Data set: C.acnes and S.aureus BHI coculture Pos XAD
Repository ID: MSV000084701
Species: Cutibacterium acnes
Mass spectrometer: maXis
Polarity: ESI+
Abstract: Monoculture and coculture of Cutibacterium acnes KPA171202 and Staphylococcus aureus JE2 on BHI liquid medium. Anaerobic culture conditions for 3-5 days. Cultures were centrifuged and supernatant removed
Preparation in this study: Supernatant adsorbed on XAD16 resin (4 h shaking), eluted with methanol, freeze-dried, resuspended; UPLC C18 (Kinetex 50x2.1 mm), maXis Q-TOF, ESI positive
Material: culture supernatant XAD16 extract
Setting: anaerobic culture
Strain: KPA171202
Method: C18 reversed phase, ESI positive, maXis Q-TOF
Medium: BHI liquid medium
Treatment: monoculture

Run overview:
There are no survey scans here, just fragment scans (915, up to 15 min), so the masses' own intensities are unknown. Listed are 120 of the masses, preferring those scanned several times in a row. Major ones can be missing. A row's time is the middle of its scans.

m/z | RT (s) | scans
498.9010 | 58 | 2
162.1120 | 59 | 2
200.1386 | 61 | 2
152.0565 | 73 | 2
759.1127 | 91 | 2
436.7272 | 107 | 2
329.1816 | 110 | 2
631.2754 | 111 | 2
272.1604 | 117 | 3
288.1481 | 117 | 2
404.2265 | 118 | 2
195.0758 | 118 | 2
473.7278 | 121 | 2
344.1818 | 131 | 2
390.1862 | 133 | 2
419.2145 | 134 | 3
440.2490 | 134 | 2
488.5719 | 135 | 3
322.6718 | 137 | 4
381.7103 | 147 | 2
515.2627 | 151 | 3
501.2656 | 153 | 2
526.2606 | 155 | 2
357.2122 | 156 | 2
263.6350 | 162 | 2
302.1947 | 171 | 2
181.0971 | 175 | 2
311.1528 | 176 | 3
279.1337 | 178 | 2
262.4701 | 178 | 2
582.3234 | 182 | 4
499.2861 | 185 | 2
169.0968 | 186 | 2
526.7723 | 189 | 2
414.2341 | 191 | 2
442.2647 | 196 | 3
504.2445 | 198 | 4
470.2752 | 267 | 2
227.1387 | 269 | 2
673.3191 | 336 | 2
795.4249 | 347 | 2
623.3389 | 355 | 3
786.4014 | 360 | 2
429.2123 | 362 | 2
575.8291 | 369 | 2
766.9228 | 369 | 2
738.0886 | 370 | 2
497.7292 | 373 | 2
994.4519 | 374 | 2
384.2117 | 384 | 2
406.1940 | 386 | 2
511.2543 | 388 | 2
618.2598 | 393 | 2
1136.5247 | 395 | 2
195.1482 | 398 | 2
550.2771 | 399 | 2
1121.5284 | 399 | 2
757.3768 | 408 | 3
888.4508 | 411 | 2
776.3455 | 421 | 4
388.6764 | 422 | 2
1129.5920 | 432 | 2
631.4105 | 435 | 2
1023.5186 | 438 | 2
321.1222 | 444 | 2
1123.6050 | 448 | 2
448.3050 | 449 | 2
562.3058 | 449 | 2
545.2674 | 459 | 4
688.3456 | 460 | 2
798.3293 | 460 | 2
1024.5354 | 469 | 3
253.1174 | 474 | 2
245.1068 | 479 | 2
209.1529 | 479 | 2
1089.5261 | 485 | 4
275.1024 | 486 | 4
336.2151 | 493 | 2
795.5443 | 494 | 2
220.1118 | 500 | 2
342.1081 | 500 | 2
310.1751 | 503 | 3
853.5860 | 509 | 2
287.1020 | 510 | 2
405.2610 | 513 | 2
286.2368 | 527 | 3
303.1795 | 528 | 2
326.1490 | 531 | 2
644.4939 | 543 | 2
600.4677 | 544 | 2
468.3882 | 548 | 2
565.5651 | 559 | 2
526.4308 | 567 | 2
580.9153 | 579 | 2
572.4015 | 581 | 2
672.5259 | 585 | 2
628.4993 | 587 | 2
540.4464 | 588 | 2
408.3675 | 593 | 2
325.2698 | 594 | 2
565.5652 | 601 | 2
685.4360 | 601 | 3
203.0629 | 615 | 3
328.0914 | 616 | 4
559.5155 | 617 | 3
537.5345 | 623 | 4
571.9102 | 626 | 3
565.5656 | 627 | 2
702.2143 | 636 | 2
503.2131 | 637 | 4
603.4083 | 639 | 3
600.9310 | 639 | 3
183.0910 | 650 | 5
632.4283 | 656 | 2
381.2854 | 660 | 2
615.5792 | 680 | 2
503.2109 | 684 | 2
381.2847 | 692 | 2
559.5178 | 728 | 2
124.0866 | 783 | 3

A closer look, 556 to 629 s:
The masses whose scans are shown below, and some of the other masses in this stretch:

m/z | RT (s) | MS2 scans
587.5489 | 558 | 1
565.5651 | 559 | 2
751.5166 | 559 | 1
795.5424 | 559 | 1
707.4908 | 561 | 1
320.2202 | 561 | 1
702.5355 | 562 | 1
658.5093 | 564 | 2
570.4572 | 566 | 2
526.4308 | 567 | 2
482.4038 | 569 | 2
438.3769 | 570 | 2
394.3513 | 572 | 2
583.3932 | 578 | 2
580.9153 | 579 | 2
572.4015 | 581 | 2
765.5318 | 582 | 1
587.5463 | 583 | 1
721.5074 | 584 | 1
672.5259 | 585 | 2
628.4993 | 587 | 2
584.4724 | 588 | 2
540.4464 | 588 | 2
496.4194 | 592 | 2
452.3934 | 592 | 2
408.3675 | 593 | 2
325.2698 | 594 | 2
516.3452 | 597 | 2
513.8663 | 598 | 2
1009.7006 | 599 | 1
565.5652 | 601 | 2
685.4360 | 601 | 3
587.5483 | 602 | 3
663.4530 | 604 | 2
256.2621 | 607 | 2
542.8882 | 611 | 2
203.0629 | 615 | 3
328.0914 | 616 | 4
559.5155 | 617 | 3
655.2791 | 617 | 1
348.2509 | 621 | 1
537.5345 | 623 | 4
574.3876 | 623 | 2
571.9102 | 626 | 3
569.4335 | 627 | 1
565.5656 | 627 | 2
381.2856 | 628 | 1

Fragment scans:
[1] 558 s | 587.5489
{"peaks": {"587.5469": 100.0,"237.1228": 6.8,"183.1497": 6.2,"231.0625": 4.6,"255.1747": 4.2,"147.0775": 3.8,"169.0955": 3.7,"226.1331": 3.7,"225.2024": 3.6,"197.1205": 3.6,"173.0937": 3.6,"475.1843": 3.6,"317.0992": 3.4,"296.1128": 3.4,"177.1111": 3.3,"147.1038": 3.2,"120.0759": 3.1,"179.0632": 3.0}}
Ion formula C36H72N2NaO2+; adduct and structure open. This ion alone may not settle the call.

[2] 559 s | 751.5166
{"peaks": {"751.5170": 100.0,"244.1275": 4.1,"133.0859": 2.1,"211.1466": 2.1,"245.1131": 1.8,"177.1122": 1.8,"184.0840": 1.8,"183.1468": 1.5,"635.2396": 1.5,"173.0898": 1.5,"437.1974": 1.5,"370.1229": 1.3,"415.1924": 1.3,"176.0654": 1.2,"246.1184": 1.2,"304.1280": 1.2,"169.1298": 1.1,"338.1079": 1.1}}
Tentative composition C37H76NaO13+. This ion alone may not settle the call.

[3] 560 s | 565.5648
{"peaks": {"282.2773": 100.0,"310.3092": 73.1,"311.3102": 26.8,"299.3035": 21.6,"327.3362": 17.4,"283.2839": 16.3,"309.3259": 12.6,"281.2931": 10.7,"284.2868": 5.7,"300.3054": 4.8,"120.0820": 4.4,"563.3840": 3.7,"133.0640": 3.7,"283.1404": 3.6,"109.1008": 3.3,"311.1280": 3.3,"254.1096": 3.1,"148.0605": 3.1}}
Ion formula C36H73N2O2+; adduct and structure open. This scan alone may not settle the call.

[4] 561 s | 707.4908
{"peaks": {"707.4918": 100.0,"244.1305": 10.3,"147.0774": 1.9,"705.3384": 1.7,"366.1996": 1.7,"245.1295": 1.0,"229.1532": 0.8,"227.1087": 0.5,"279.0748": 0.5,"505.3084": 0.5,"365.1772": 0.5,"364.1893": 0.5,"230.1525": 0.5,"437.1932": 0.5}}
Tentative composition C35H72NaO12+. This ion alone may not settle the call. Confidence 0.64.
Fragment ions:
707.4918 C35H72NaO12+ (precursor)
365.1772 C14H30NaO9+

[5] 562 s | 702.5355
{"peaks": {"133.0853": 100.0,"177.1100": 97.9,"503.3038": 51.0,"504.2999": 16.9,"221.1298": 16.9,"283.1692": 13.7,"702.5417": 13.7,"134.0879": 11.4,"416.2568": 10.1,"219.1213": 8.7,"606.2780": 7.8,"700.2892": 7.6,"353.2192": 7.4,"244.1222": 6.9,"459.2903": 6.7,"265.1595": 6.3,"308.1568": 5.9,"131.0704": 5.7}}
Tentative composition C35H76NO12+. Confidence 0.58.
Fragment ions:
702.5417 C35H76NO12+ (precursor)
504.2999 C21H46NO12+
503.3038 C22H47O12+
283.1692 C19H23O2+
265.1595 C19H21O+
133.0853 C6H13O3+
131.0704 C6H11O3+
Chance of each structure for C35H72O12 [M+NH4]+:
CCCCCCCCCCCCCOCCOCCOCCOCCOCCOCCOCCOCCOCCOCCOCCO, p=10%
something else, p=90%

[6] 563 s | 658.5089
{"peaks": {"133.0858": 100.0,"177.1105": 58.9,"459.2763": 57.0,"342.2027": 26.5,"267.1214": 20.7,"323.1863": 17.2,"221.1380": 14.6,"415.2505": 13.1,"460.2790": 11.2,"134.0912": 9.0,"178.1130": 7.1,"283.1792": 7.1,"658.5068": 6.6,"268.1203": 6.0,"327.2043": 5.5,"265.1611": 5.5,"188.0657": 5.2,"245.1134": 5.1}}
Tentative composition C33H72NO11+. This scan alone may not settle the call. Confidence 0.73.
Fragment ions:
658.5068 C33H72NO11+ (precursor)
342.2027 C18H30O6+•
323.1863 C18H27O5+
267.1214 C14H19O5+
221.1380 C10H21O5+
133.0858 C6H13O3+
Chance of each structure for C33H68O11 [M+NH4]+:
C13-Alcohol-10-ethoxylate, CCCCCCCCCCCCCOCCOCCOCCOCCOCCOCCOCCOCCOCCOCCO, p=19%
something else, p=81%

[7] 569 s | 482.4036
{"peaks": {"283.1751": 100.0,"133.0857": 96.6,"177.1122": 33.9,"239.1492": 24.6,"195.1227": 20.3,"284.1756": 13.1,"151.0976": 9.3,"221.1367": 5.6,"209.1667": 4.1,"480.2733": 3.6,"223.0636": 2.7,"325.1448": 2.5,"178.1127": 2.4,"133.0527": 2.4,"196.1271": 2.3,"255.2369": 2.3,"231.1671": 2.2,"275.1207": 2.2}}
Likely formula C25H52O7 ([M+NH4]+, ion C25H56NO7+). Confidence 0.88. Class: Organooxygen compounds.
Fragment ions:
283.1751 C12H27O7+
239.1492 C10H23O6+
195.1227 C8H19O5+
Chance of each structure for C25H52O7 [M+NH4]+:
CCCCCCCCCCCCCOCCOCCOCCOCCOCCOCCO, p=24%
CCCCCCCCCCCC(C)OCCOCCOCCOCCOCCOCCO (in silico), p=8%
something else, p=68%

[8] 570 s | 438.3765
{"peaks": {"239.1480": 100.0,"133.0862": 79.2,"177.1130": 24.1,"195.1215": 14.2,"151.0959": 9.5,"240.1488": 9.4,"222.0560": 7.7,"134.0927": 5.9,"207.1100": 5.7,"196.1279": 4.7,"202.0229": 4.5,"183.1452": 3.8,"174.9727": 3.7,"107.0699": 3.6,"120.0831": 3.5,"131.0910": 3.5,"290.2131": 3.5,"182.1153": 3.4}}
Likely formula C23H48O6 ([M+NH4]+, ion C23H52NO6+). Confidence 0.91. Class: Organooxygen compounds. This scan alone may not settle the call.
Fragment ions:
239.1480 C10H23O6+
195.1215 C8H19O5+
151.0959 C6H15O4+
Chance of each structure for C23H48O6 [M+NH4]+:
CCCCCCCCCCCC(C)OCCOCCOCCOCCOCCO (in silico), p=13%
2-[2-[2-[2-(2-tridecoxyethoxy)ethoxy]ethoxy]ethoxy]ethanol, CCCCCCCCCCCCCOCCOCCOCCOCCOCCO, p=9%
something else, p=78%

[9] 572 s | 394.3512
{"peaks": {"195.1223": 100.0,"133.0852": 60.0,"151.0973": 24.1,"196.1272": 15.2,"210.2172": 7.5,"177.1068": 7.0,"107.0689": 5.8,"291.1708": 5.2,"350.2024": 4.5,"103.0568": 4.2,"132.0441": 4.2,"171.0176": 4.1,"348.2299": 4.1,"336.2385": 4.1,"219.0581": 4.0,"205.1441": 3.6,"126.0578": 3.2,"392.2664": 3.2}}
Tentative composition C21H48NO5+. This scan alone may not settle the call. Confidence 0.73.
Fragment ions:
195.1223 C8H19O5+
151.0973 C6H15O4+
Chance of each structure for C21H44O5 [M+NH4]+:
2-[2-[2-(2-tridecoxyethoxy)ethoxy]ethoxy]ethanol, CCCCCCCCCCCCCOCCOCCOCCOCCO, p=26%
something else, p=74%

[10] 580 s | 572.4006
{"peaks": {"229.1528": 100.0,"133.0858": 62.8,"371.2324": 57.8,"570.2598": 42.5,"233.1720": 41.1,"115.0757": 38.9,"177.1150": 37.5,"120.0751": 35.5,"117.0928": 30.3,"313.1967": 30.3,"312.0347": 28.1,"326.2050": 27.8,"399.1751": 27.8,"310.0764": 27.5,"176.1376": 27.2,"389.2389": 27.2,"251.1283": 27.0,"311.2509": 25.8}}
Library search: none. No formula scored well. Low-mass fragments fit 133.0858 C6H13O3+, 115.0757 C6H11O2+. Often a marker: 133.0858 (polyethylene glycol unit); isomers are possible.

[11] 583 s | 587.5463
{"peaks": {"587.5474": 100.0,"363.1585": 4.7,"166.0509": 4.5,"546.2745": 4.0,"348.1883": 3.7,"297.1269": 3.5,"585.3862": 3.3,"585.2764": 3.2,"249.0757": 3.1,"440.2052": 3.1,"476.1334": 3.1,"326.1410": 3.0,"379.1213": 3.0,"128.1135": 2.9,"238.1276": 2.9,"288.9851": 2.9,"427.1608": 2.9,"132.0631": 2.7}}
Ion formula C36H72N2NaO2+; adduct and structure open. This ion alone may not settle the call.

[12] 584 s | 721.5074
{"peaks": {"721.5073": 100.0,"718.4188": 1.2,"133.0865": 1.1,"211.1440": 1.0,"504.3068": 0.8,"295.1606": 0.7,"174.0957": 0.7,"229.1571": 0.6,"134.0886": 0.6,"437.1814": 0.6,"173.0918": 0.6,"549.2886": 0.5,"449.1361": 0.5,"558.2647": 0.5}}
Tentative composition C36H74NaO12+. This ion alone may not settle the call.

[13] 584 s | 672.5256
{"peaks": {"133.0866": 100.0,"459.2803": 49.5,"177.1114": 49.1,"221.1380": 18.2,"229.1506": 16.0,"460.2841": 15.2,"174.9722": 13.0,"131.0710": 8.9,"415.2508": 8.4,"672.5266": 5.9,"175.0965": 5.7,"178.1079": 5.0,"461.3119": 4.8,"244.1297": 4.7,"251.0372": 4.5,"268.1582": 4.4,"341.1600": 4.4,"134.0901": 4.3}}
Tentative composition C34H74NO11+. This scan alone may not settle the call. Confidence 0.73.
Fragment ions:
672.5266 C34H74NO11+ (precursor)
459.2803 C20H43O11+
221.1380 C10H21O5+
178.1079 C7H16NO4+
177.1114 C8H17O4+
175.0965 C8H15O4+
133.0866 C6H13O3+
131.0710 C6H11O3+
Chance of each structure for C34H70O11 [M+NH4]+:
CCCCCCCCCCCCCCOCCOCCOCCOCCOCCOCCOCCOCCOCCOCCO, p=13%
something else, p=87%

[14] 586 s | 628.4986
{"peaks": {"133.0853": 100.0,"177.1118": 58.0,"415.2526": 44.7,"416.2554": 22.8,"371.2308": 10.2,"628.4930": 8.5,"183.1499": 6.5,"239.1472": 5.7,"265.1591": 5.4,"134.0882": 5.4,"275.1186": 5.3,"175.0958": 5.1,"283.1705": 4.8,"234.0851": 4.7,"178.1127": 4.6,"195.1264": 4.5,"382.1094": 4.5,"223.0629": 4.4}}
Likely formula C32H66O10 ([M+NH4]+, ion C32H70NO10+). Confidence 0.73. Class: Organooxygen compounds.
Fragment ions:
628.4930 C32H70NO10+ (precursor)
415.2526 C18H39O10+
265.1591 C19H21O+
177.1118 C8H17O4+
175.0958 C8H15O4+
133.0853 C6H13O3+
Chance of each structure for C32H66O10 [M+NH4]+:
CCCCCCCCCCCCCCOCCOCCOCCOCCOCCOCCOCCOCCOCCO, p=51%
something else, p=49%

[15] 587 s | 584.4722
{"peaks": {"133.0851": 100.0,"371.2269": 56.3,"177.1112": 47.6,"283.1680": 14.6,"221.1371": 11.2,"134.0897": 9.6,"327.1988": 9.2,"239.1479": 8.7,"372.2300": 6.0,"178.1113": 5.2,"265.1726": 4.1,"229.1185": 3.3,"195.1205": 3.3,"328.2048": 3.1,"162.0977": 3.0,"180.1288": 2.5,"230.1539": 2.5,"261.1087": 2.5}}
Tentative composition C30H66NO9+. Confidence 0.66. Class: Organooxygen compounds.
Fragment ions:
371.2269 C16H35O9+
239.1479 C10H23O6+
221.1371 C10H21O5+
177.1112 C8H17O4+
133.0851 C6H13O3+
Chance of each structure for C30H62O9 [M+NH4]+:
CCCCCCCCCCCCCCOCCOCCOCCOCCOCCOCCOCCOCCO, p=47%
something else, p=53%

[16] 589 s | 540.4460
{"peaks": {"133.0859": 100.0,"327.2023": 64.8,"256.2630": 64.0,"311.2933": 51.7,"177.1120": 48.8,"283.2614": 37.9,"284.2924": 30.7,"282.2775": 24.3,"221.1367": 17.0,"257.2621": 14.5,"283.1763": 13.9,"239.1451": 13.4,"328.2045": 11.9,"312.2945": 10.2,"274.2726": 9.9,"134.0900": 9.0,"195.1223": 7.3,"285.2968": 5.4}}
Tentative composition C28H62NO8+. Confidence 0.58.
Fragment ions:
327.2023 C14H31O8+
282.2775 C18H36NO+
274.2726 C16H36NO2+
256.2630 C16H34NO+
195.1223 C8H19O5+

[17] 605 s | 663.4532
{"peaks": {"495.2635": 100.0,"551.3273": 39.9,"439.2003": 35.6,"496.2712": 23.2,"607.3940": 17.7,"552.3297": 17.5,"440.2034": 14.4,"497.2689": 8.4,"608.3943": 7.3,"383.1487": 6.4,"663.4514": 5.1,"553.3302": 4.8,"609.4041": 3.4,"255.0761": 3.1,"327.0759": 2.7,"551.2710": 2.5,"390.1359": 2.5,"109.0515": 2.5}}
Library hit: Tris(2,4-di-tert-butylphenyl)phosphate; C42H63O4P; [M+H]+; CC(C)(C)c1ccc(OP(=O)(Oc2ccc(C(C)(C)C)cc2C(C)(C)C)Oc2ccc(C(C)(C)C)cc2C(C)(C)C)c(C(C)(C)C)c1. Compound class: Organic phosphoric acids and derivatives.
Fragment ions:
663.4514 C42H64O4P+ (precursor)
551.3273 C34H48O4P+
496.2712 C30H41O4P+•
495.2635 C30H40O4P+

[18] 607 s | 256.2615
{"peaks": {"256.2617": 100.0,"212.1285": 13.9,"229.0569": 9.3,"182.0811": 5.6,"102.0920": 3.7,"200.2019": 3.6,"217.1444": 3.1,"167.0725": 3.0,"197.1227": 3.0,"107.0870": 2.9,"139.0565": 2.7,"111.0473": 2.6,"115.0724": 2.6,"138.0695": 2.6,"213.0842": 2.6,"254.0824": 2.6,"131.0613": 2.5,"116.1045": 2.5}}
Tentative composition C16H34NO+. This scan alone may not settle the call.

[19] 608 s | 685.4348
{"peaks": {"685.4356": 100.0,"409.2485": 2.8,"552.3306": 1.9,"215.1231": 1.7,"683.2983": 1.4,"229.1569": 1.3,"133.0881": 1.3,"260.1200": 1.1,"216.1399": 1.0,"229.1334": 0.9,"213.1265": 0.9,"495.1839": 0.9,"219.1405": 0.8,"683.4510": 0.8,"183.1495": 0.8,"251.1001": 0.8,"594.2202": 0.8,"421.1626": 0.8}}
Appears at about the same time as scan 17, and together they fit one molecule, C42H63O4P, as [M+H]+ there and [M+Na]+ here. That would make the ion C42H63NaO4P+.

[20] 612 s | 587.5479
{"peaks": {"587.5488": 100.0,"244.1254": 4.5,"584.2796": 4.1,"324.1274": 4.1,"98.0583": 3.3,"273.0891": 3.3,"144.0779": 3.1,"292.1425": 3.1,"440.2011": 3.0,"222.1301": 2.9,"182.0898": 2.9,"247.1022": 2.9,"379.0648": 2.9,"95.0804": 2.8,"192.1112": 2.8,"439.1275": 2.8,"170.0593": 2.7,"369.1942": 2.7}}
Ion formula C36H72N2NaO2+; adduct and structure open. This ion alone may not settle the call.

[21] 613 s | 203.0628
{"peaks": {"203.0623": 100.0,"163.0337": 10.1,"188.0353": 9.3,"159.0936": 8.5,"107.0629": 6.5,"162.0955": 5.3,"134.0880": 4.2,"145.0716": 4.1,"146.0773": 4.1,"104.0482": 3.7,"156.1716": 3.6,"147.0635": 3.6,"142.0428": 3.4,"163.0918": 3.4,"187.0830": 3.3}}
Ion formula C11H11N2S+; adduct and structure open. This scan alone may not settle the call.

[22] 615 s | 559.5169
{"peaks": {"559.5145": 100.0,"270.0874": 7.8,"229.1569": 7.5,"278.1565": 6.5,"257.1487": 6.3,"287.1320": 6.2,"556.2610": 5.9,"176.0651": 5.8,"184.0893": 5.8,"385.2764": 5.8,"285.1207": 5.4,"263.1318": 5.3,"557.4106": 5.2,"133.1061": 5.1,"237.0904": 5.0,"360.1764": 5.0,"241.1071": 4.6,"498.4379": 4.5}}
Ion formula C34H68N2NaO2+; adduct and structure open. This ion alone may not settle the call.

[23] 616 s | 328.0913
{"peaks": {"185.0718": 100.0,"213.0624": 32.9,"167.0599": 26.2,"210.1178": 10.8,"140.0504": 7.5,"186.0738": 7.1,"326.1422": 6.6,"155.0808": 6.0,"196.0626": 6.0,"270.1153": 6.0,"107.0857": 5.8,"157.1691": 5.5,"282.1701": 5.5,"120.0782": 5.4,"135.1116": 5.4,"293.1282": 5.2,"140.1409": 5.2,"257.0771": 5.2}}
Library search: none. No formula scored well. Low-mass fragments fit 107.0857 C8H11+.

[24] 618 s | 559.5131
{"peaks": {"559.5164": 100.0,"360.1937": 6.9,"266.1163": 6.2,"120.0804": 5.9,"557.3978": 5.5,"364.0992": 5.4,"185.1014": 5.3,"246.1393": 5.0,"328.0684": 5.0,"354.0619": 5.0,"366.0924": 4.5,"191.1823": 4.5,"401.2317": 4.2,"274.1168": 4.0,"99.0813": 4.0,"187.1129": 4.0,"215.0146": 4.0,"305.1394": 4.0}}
Tentative composition C34H68N2NaO2+. This ion alone may not settle the call.

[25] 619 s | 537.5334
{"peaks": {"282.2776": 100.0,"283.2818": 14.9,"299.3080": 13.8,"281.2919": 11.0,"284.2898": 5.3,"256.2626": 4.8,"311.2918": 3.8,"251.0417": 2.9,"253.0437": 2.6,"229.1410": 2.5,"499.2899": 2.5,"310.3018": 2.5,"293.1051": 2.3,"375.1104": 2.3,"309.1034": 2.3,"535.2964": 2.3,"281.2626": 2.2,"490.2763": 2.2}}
Likely formula C34H68N2O2 ([M+H]+, ion C34H69N2O2+). Confidence 0.85. Class: Fatty Acyls.
Fragment ions:
282.2776 C18H36NO+
256.2626 C16H34NO+
Chance of each structure for C34H68N2O2 [M+H]+:
N-[2-(hexadecanoylamino)ethyl]hexadecanamide, CCCCCCCCCCCCCCCC(=O)NCCNC(=O)CCCCCCCCCCCCCCC, p=52%
something else, p=48%

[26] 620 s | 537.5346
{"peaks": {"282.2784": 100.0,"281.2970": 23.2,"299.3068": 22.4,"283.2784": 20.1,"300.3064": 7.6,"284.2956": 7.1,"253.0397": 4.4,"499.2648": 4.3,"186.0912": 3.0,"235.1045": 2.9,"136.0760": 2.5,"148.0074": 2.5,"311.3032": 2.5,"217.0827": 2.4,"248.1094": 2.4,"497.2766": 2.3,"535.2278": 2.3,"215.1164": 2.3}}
Tentatively N-[2-(hexadecanoylamino)ethyl]hexadecanamide, CCCCCCCCCCCCCCCC(=O)NCCNC(=O)CCCCCCCCCCCCCCC or a related isomer (C34H68N2O2, [M+H]+). This scan alone may not settle the call. Confidence 0.70.
Fragment ions:
284.2956 C18H38NO+
282.2784 C18H36NO+

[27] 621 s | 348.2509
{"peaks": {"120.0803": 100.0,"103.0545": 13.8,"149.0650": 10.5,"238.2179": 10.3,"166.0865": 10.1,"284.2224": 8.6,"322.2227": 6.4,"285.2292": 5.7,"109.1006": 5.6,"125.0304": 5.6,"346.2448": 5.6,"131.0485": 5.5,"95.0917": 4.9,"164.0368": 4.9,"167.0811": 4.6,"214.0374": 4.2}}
Ion formula C21H34NO3+; adduct and structure open. Confidence 0.97. Class: Carboxylic acids and derivatives.
Fragment ions:
284.2224 C16H30NO3+ (C5H4 lost)
166.0865 C9H12NO2+
131.0485 C9H7O+
120.0803 C8H10N+
109.1006 C8H13+
103.0545 C8H7+

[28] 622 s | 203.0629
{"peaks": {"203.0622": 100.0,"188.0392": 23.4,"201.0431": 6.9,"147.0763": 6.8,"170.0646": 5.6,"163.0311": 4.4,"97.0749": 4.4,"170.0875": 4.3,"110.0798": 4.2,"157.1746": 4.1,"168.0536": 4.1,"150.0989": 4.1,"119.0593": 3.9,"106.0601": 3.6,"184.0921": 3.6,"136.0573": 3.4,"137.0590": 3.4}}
Ion formula C11H11N2S+; adduct and structure open. This scan alone may not settle the call.

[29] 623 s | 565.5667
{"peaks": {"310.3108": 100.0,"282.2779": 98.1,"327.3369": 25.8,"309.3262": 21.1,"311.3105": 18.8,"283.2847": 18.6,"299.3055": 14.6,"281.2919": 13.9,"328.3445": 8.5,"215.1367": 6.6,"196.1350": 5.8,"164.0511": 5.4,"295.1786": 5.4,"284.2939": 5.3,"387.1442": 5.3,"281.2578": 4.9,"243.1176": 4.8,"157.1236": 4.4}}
[M+H]+ of C36H72N2O2; probably N-[2-(hexadecanoylamino)ethyl]octadecanamide, CCCCCCCCCCCCCCCCCC(=O)NCCNC(=O)CCCCCCCCCCCCCCC or a near isomer. Confidence 0.71.
Fragment ions:
327.3369 C20H43N2O+
310.3108 C20H40NO+
309.3262 C20H41N2+
299.3055 C18H39N2O+
284.2939 C18H38NO+
282.2779 C18H36NO+
281.2578 C17H33N2O+

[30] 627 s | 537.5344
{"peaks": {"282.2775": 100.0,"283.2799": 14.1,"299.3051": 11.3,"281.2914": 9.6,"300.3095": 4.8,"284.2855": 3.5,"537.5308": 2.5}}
Ion formula C34H69N2O2+; adduct and structure open. This scan alone may not settle the call.

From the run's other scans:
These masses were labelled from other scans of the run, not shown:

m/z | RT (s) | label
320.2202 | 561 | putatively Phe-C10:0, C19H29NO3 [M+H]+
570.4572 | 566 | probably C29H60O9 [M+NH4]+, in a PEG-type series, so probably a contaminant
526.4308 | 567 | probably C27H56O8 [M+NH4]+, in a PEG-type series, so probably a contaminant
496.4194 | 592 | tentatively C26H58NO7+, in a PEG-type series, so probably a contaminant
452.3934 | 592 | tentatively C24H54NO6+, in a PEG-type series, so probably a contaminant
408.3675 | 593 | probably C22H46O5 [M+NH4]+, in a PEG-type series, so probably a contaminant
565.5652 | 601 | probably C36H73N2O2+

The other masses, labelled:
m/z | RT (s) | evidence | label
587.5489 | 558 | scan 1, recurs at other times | probably C36H72N2NaO2+ (perhaps background, or a peak's tail)
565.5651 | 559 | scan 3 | probably C36H73N2O2+
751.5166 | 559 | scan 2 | tentatively C37H76NaO13+
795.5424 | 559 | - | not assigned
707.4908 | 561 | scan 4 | tentatively C35H72NaO12+
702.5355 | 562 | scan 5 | tentatively C35H76NO12+
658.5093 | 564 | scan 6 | tentatively C33H72NO11+
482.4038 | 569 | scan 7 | probably C25H52O7 [M+NH4]+, in a PEG-type series, so probably a contaminant
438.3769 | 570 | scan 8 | probably C23H48O6 [M+NH4]+, in a PEG-type series, so probably a contaminant
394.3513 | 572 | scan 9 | tentatively C21H48NO5+, in a PEG-type series, so probably a contaminant
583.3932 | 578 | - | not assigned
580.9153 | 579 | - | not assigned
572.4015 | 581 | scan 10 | not assigned
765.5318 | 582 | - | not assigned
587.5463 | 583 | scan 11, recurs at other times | probably C36H72N2NaO2+ (perhaps background, or a peak's tail)
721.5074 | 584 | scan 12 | tentatively C36H74NaO12+
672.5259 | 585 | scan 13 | tentatively C34H74NO11+, in a PEG-type series, so probably a contaminant
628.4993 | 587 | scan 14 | probably C32H66O10 [M+NH4]+, in a PEG-type series, so probably a contaminant
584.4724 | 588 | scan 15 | tentatively C30H66NO9+, in a PEG-type series, so probably a contaminant
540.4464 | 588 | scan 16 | tentatively C28H62NO8+, in a PEG-type series, so probably a contaminant
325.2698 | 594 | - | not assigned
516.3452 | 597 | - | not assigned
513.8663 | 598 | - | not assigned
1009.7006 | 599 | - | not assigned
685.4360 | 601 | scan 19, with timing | probably [M+Na]+ of the molecule that gives 663.4530 (putatively Tris(2,4-di-tert-butylphenyl)phosphate), usually a lab contaminant
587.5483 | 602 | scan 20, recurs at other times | probably C36H72N2NaO2+ (perhaps background, or a peak's tail)
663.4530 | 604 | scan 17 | putatively Tris(2,4-di-tert-butylphenyl)phosphate, C42H63O4P [M+H]+, usually a lab contaminant
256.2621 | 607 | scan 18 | tentatively C16H34NO+
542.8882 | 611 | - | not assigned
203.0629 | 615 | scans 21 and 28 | probably C11H11N2S+
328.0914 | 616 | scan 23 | not assigned
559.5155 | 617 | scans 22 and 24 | probably C34H68N2NaO2+
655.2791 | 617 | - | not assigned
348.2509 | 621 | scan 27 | C21H34NO3+
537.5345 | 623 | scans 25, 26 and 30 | tentatively N-[2-(hexadecanoylamino)ethyl]hexadecanamide or an isomer, C34H68N2O2 [M+H]+, usually a lab contaminant
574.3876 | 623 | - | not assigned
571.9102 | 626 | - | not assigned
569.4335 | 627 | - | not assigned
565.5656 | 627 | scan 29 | likely N-[2-(hexadecanoylamino)ethyl]octadecanamide or an isomer, C36H72N2O2 [M+H]+, usually a lab contaminant
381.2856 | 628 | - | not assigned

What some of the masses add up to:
- At 604 s, 2 masses probably come from one molecule, putatively Tris(2,4-di-tert-butylphenyl)phosphate (C42H63O4P), usually a lab contaminant: 663.4530 [M+H]+ and 685.4360 [M+Na]+.